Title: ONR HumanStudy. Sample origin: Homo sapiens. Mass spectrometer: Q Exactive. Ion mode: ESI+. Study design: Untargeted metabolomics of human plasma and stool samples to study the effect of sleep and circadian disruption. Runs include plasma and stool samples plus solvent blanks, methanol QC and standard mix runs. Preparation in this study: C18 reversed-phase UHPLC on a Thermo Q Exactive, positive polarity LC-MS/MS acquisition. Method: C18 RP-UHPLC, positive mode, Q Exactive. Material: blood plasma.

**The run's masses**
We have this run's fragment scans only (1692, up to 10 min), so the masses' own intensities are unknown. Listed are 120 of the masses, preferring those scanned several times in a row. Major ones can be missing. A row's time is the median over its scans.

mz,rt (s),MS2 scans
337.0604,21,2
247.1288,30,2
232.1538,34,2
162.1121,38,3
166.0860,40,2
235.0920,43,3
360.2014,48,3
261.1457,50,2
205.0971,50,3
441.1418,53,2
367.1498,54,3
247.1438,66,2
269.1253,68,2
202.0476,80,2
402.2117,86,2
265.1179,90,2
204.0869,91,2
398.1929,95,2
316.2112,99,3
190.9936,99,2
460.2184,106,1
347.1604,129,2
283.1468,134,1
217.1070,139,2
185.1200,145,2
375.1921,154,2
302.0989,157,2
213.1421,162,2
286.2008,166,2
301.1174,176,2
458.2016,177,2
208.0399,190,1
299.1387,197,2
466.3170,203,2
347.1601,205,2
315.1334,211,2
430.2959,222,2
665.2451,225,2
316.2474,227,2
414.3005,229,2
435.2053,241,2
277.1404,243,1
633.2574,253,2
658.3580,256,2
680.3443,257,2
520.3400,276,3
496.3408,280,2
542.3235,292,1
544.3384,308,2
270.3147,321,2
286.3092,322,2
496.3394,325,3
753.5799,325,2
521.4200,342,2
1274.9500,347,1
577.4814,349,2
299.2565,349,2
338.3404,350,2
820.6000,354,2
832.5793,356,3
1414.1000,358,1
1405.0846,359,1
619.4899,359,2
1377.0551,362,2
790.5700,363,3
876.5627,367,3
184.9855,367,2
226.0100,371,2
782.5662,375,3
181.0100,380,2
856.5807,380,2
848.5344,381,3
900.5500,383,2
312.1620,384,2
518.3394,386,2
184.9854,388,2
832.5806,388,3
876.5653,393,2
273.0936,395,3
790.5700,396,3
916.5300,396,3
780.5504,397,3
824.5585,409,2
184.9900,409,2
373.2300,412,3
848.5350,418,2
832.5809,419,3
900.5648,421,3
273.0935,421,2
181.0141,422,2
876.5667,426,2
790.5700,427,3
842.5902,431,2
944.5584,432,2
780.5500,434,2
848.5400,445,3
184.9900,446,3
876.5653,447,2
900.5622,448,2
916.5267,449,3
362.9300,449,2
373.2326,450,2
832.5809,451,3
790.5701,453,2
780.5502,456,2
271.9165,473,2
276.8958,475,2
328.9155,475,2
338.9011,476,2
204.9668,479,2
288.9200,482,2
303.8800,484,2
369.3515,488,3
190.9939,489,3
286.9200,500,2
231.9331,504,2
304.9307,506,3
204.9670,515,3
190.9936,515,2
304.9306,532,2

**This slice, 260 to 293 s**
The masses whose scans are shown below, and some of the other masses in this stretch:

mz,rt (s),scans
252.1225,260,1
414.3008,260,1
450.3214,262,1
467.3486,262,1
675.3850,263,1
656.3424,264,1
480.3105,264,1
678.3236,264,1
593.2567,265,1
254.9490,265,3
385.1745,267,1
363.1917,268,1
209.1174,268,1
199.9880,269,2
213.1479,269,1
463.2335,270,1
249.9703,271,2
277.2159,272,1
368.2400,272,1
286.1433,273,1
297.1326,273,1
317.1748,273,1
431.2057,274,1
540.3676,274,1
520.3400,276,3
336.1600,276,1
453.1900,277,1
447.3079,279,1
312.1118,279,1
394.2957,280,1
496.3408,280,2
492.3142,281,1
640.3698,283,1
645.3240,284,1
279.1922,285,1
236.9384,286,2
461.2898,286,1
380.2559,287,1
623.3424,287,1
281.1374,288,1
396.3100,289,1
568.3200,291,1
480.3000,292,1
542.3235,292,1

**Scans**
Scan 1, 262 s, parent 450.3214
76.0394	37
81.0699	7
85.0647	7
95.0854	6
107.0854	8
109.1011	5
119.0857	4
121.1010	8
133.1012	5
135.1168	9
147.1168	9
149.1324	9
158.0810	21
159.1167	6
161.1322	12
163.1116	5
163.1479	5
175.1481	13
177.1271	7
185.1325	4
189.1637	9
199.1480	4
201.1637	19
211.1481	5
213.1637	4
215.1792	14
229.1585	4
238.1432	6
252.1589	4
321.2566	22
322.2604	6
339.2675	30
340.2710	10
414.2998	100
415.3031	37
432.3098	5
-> Neutral formula C26H43NO5 ([M+H]+); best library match Glycoursodeoxycholic acid, SMILES C(=O)(O)CNC(=O)CCC(C)C1CCC2C3C(O)CC4CC(O)CCC4(C)C3CCC12C.

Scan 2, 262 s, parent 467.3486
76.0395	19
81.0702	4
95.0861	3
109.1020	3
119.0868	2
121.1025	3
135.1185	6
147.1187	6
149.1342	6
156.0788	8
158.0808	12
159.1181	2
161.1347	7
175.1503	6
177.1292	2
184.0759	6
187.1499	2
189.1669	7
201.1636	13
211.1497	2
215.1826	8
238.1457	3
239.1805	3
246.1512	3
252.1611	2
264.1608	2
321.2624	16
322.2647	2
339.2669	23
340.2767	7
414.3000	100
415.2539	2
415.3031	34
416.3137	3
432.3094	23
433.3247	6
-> Elutes with scan 1, and together they fit one molecule, C26H43NO5, as [M+H]+ there and [M+NH4]+ here. Assigned product ions: 432.3094 C26H42NO4+, 414.3000 C26H40NO3+. [M+NH4]+ of C26H43NO5; probably Glycoursodeoxycholic acid, CC(CCC(=O)NCC(=O)O)C1CCC2C3C(O)CC4CC(O)CCC4(C)C3CCC12C or a near isomer. (p = 0.82) Likely class: Steroids and steroid derivatives.

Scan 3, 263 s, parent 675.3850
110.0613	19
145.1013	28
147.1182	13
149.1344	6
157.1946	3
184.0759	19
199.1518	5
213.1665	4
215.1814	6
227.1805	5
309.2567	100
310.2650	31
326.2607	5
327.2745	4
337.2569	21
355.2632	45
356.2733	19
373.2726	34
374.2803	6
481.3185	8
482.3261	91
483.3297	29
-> Best ion formula, uncertain: C36H55N2O10+. This ion alone may not settle the call. (p = 0.71)

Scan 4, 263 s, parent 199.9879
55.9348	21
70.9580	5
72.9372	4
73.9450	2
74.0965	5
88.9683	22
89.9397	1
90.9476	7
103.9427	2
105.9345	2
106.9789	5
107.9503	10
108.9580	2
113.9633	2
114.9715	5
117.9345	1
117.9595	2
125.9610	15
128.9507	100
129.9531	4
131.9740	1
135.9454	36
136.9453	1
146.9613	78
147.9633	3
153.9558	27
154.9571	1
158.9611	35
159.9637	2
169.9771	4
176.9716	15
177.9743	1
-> Likely inorganic or metal-containing ion. (p = 0.80)

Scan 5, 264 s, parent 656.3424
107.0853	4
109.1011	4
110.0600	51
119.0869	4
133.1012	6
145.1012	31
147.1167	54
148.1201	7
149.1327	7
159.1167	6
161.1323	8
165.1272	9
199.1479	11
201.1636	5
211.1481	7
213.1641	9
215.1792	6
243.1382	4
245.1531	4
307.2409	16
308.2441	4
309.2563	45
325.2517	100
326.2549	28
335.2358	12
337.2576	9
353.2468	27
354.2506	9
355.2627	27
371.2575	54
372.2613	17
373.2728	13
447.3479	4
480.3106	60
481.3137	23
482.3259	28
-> Precursor loses C6H8O6 to 480.3106. Small ions: 161.1323 C12H17+, 159.1167 C12H15+, 149.1327 C11H17+, 147.1167 C11H15+, 145.1012 C11H13+. Ranked ion formulas (unconfirmed): C36H50NO10+, score 0.25.

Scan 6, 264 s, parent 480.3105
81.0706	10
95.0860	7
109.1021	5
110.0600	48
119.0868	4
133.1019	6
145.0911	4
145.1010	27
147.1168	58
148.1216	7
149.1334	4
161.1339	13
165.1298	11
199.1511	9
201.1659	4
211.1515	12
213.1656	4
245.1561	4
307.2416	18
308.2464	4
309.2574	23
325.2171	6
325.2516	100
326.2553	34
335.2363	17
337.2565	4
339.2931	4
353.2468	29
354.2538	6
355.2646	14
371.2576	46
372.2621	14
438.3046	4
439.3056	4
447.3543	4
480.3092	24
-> Likely formula C30H41NO4 ([M+H]+, ion C30H42NO4+). (p = 0.76).
Candidates for C30H41NO4 [M+H]+, with the chance of each:
CC(CCC(=O)Nc1ccc(O)cc1)C1CCC2C3CCC4CC(=O)CCC4(C)C3CC(=O)C12C (in silico) 0.09
CC(CCC(=O)Nc1ccccc1O)C1CCC2C3CCC4CC(=O)CCC4(C)C3CC(=O)C12C (in silico) 0.06
something else 0.85

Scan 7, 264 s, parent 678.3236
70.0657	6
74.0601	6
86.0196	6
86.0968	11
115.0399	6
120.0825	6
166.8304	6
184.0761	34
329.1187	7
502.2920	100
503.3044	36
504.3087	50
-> Precursor loses C6H8O6 to 502.2920. Small ions: 115.0399 C5H7O3+, 86.0968 C5H12N+, 74.0601 C3H8NO+, 70.0657 C4H8N+.

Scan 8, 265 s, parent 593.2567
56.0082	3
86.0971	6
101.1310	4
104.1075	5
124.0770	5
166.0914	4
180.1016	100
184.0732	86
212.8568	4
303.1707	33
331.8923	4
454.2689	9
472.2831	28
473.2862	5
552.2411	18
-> Small ions: 104.1075 C5H14NO+, 86.0971 C5H12N+.

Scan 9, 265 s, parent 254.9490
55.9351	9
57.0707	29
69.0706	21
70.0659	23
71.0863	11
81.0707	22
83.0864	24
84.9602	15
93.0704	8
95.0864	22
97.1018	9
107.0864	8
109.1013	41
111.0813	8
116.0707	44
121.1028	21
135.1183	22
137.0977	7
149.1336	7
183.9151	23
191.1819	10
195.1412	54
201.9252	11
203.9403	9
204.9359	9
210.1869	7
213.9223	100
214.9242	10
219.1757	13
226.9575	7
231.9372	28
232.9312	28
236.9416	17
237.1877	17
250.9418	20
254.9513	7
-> Likely inorganic or metal-containing ion. A better scan would help confirm this. (p = 0.78)

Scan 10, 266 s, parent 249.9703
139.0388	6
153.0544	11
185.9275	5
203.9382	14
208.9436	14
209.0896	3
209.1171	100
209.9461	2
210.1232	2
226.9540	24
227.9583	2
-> Likely inorganic or metal-containing ion. (p = 0.80)

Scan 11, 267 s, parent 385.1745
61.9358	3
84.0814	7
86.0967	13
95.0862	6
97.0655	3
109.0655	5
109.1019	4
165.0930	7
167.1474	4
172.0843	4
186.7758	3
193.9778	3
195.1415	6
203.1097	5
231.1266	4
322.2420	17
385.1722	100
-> Best ion formula, uncertain: C19H26N2NaO5+. This ion alone may not settle the call.

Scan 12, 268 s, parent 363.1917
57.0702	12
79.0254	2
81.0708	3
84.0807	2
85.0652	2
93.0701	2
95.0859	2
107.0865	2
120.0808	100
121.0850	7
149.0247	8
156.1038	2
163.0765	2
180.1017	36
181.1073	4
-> Likely formula C19H26N2O5 ([M+H]+, ion C19H27N2O5+). (p = 0.76)

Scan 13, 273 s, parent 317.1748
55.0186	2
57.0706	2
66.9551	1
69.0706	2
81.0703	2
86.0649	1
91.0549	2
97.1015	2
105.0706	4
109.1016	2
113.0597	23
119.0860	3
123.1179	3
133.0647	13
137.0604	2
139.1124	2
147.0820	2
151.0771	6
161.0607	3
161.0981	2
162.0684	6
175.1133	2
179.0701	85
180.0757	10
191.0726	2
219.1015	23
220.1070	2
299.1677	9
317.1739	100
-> Likely formula C19H24O4 ([M+H]+, ion C19H25O4+). (p = 0.73)

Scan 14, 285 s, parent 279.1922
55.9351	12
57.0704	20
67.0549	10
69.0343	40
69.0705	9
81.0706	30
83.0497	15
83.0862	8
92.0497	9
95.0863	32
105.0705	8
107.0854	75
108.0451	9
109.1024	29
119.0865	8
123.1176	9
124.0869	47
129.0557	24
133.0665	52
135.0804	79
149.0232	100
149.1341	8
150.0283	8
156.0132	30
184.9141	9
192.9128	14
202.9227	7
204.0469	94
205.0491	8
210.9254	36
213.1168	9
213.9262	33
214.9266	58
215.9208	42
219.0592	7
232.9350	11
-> Small ions: 95.0863 C7H11+, 83.0497 C5H7O+, 81.0706 C6H9+, 69.0343 C4H5O+, 57.0704 C4H9+.

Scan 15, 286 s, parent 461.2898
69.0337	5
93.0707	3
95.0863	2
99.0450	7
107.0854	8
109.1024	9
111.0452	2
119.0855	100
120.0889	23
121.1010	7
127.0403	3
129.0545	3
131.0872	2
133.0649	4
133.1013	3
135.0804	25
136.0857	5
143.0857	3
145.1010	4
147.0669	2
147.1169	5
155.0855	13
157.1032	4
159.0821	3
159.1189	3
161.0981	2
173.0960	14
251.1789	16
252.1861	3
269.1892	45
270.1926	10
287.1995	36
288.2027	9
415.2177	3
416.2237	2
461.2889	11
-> Fragment formulas: 269.1892 C19H25O+, 119.0855 C9H11+. Likely formula C27H40O6 ([M+H]+, ion C27H41O6+). (p = 0.73)

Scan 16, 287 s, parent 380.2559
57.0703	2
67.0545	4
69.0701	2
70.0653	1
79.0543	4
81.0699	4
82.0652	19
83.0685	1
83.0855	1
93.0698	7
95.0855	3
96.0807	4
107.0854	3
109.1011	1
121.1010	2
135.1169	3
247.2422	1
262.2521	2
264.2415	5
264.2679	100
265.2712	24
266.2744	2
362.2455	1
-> Probably SPBP 18:1;O2, C18H38NO5P, as [M+H]+.

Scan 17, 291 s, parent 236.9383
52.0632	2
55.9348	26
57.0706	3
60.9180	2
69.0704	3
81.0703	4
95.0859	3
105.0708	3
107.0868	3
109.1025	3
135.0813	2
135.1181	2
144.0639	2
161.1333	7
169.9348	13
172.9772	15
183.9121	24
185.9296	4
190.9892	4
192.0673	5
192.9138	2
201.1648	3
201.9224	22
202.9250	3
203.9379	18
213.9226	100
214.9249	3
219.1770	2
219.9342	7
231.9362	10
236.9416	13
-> Likely inorganic or metal-containing ion. (p = 0.80)

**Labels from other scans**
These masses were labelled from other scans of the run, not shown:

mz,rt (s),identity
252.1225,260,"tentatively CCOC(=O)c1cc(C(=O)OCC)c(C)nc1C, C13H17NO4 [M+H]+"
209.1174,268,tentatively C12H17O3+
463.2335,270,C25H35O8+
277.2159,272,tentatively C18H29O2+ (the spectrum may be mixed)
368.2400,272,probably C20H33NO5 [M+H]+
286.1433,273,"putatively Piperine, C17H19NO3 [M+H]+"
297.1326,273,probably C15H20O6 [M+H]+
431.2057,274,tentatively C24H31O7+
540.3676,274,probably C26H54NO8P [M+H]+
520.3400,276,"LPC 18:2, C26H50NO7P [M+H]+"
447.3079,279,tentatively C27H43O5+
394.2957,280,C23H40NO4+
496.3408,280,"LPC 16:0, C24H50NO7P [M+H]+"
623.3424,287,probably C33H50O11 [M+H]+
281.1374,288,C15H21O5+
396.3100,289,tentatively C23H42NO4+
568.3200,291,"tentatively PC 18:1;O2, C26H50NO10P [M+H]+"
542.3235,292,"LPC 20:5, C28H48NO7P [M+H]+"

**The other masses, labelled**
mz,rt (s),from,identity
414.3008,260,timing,probably [M+H-2H2O]+ of the molecule that gives 450.3214 (putatively Glycoursodeoxycholic acid)
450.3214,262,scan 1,"putatively Glycoursodeoxycholic acid, C26H43NO5 [M+H]+"
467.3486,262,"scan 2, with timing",probably [M+NH4]+ of the molecule that gives 450.3214 (putatively Glycoursodeoxycholic acid)
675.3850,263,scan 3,tentatively C36H55N2O10+
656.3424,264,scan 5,not assigned
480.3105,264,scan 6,probably C30H41NO4 [M+H]+
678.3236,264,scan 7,not assigned
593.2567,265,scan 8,not assigned
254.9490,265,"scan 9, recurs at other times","probably an inorganic or metal-containing ion (perhaps background, or a peak's tail)"
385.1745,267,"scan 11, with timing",probably [M+Na]+ of the molecule that gives 363.1917 (C19H26N2O5)
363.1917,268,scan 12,probably C19H26N2O5 [M+H]+
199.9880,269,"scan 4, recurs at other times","probably an inorganic or metal-containing ion (perhaps background, or a peak's tail)"
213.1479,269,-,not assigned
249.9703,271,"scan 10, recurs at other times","probably an inorganic or metal-containing ion (perhaps background, or a peak's tail)"
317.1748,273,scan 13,probably C19H24O4 [M+H]+
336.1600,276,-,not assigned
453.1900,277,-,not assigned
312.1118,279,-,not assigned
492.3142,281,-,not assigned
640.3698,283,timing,probably [M+NH4]+ of the molecule that gives 623.3424 (C33H50O11)
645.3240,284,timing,probably [M+Na]+ of the molecule that gives 623.3424 (C33H50O11)
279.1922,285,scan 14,not assigned
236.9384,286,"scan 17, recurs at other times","probably an inorganic or metal-containing ion (perhaps background, or a peak's tail)"
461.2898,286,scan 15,probably C27H40O6 [M+H]+
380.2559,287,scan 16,"likely SPBP 18:1;O2, C18H38NO5P [M+H]+"
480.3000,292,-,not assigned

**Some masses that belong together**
- At 262 s, 3 masses probably come from one molecule, putatively Glycoursodeoxycholic acid (C26H43NO5): 450.3214 [M+H]+, 467.3486 [M+NH4]+ and 414.3008 [M+H-2H2O]+.
- At 268 s, 2 masses probably come from one molecule, C19H26N2O5: 363.1917 [M+H]+ and 385.1745 [M+Na]+.
- At 287 s, 3 masses probably come from one molecule, C33H50O11: 623.3424 [M+H]+, 645.3240 [M+Na]+ and 640.3698 [M+NH4]+.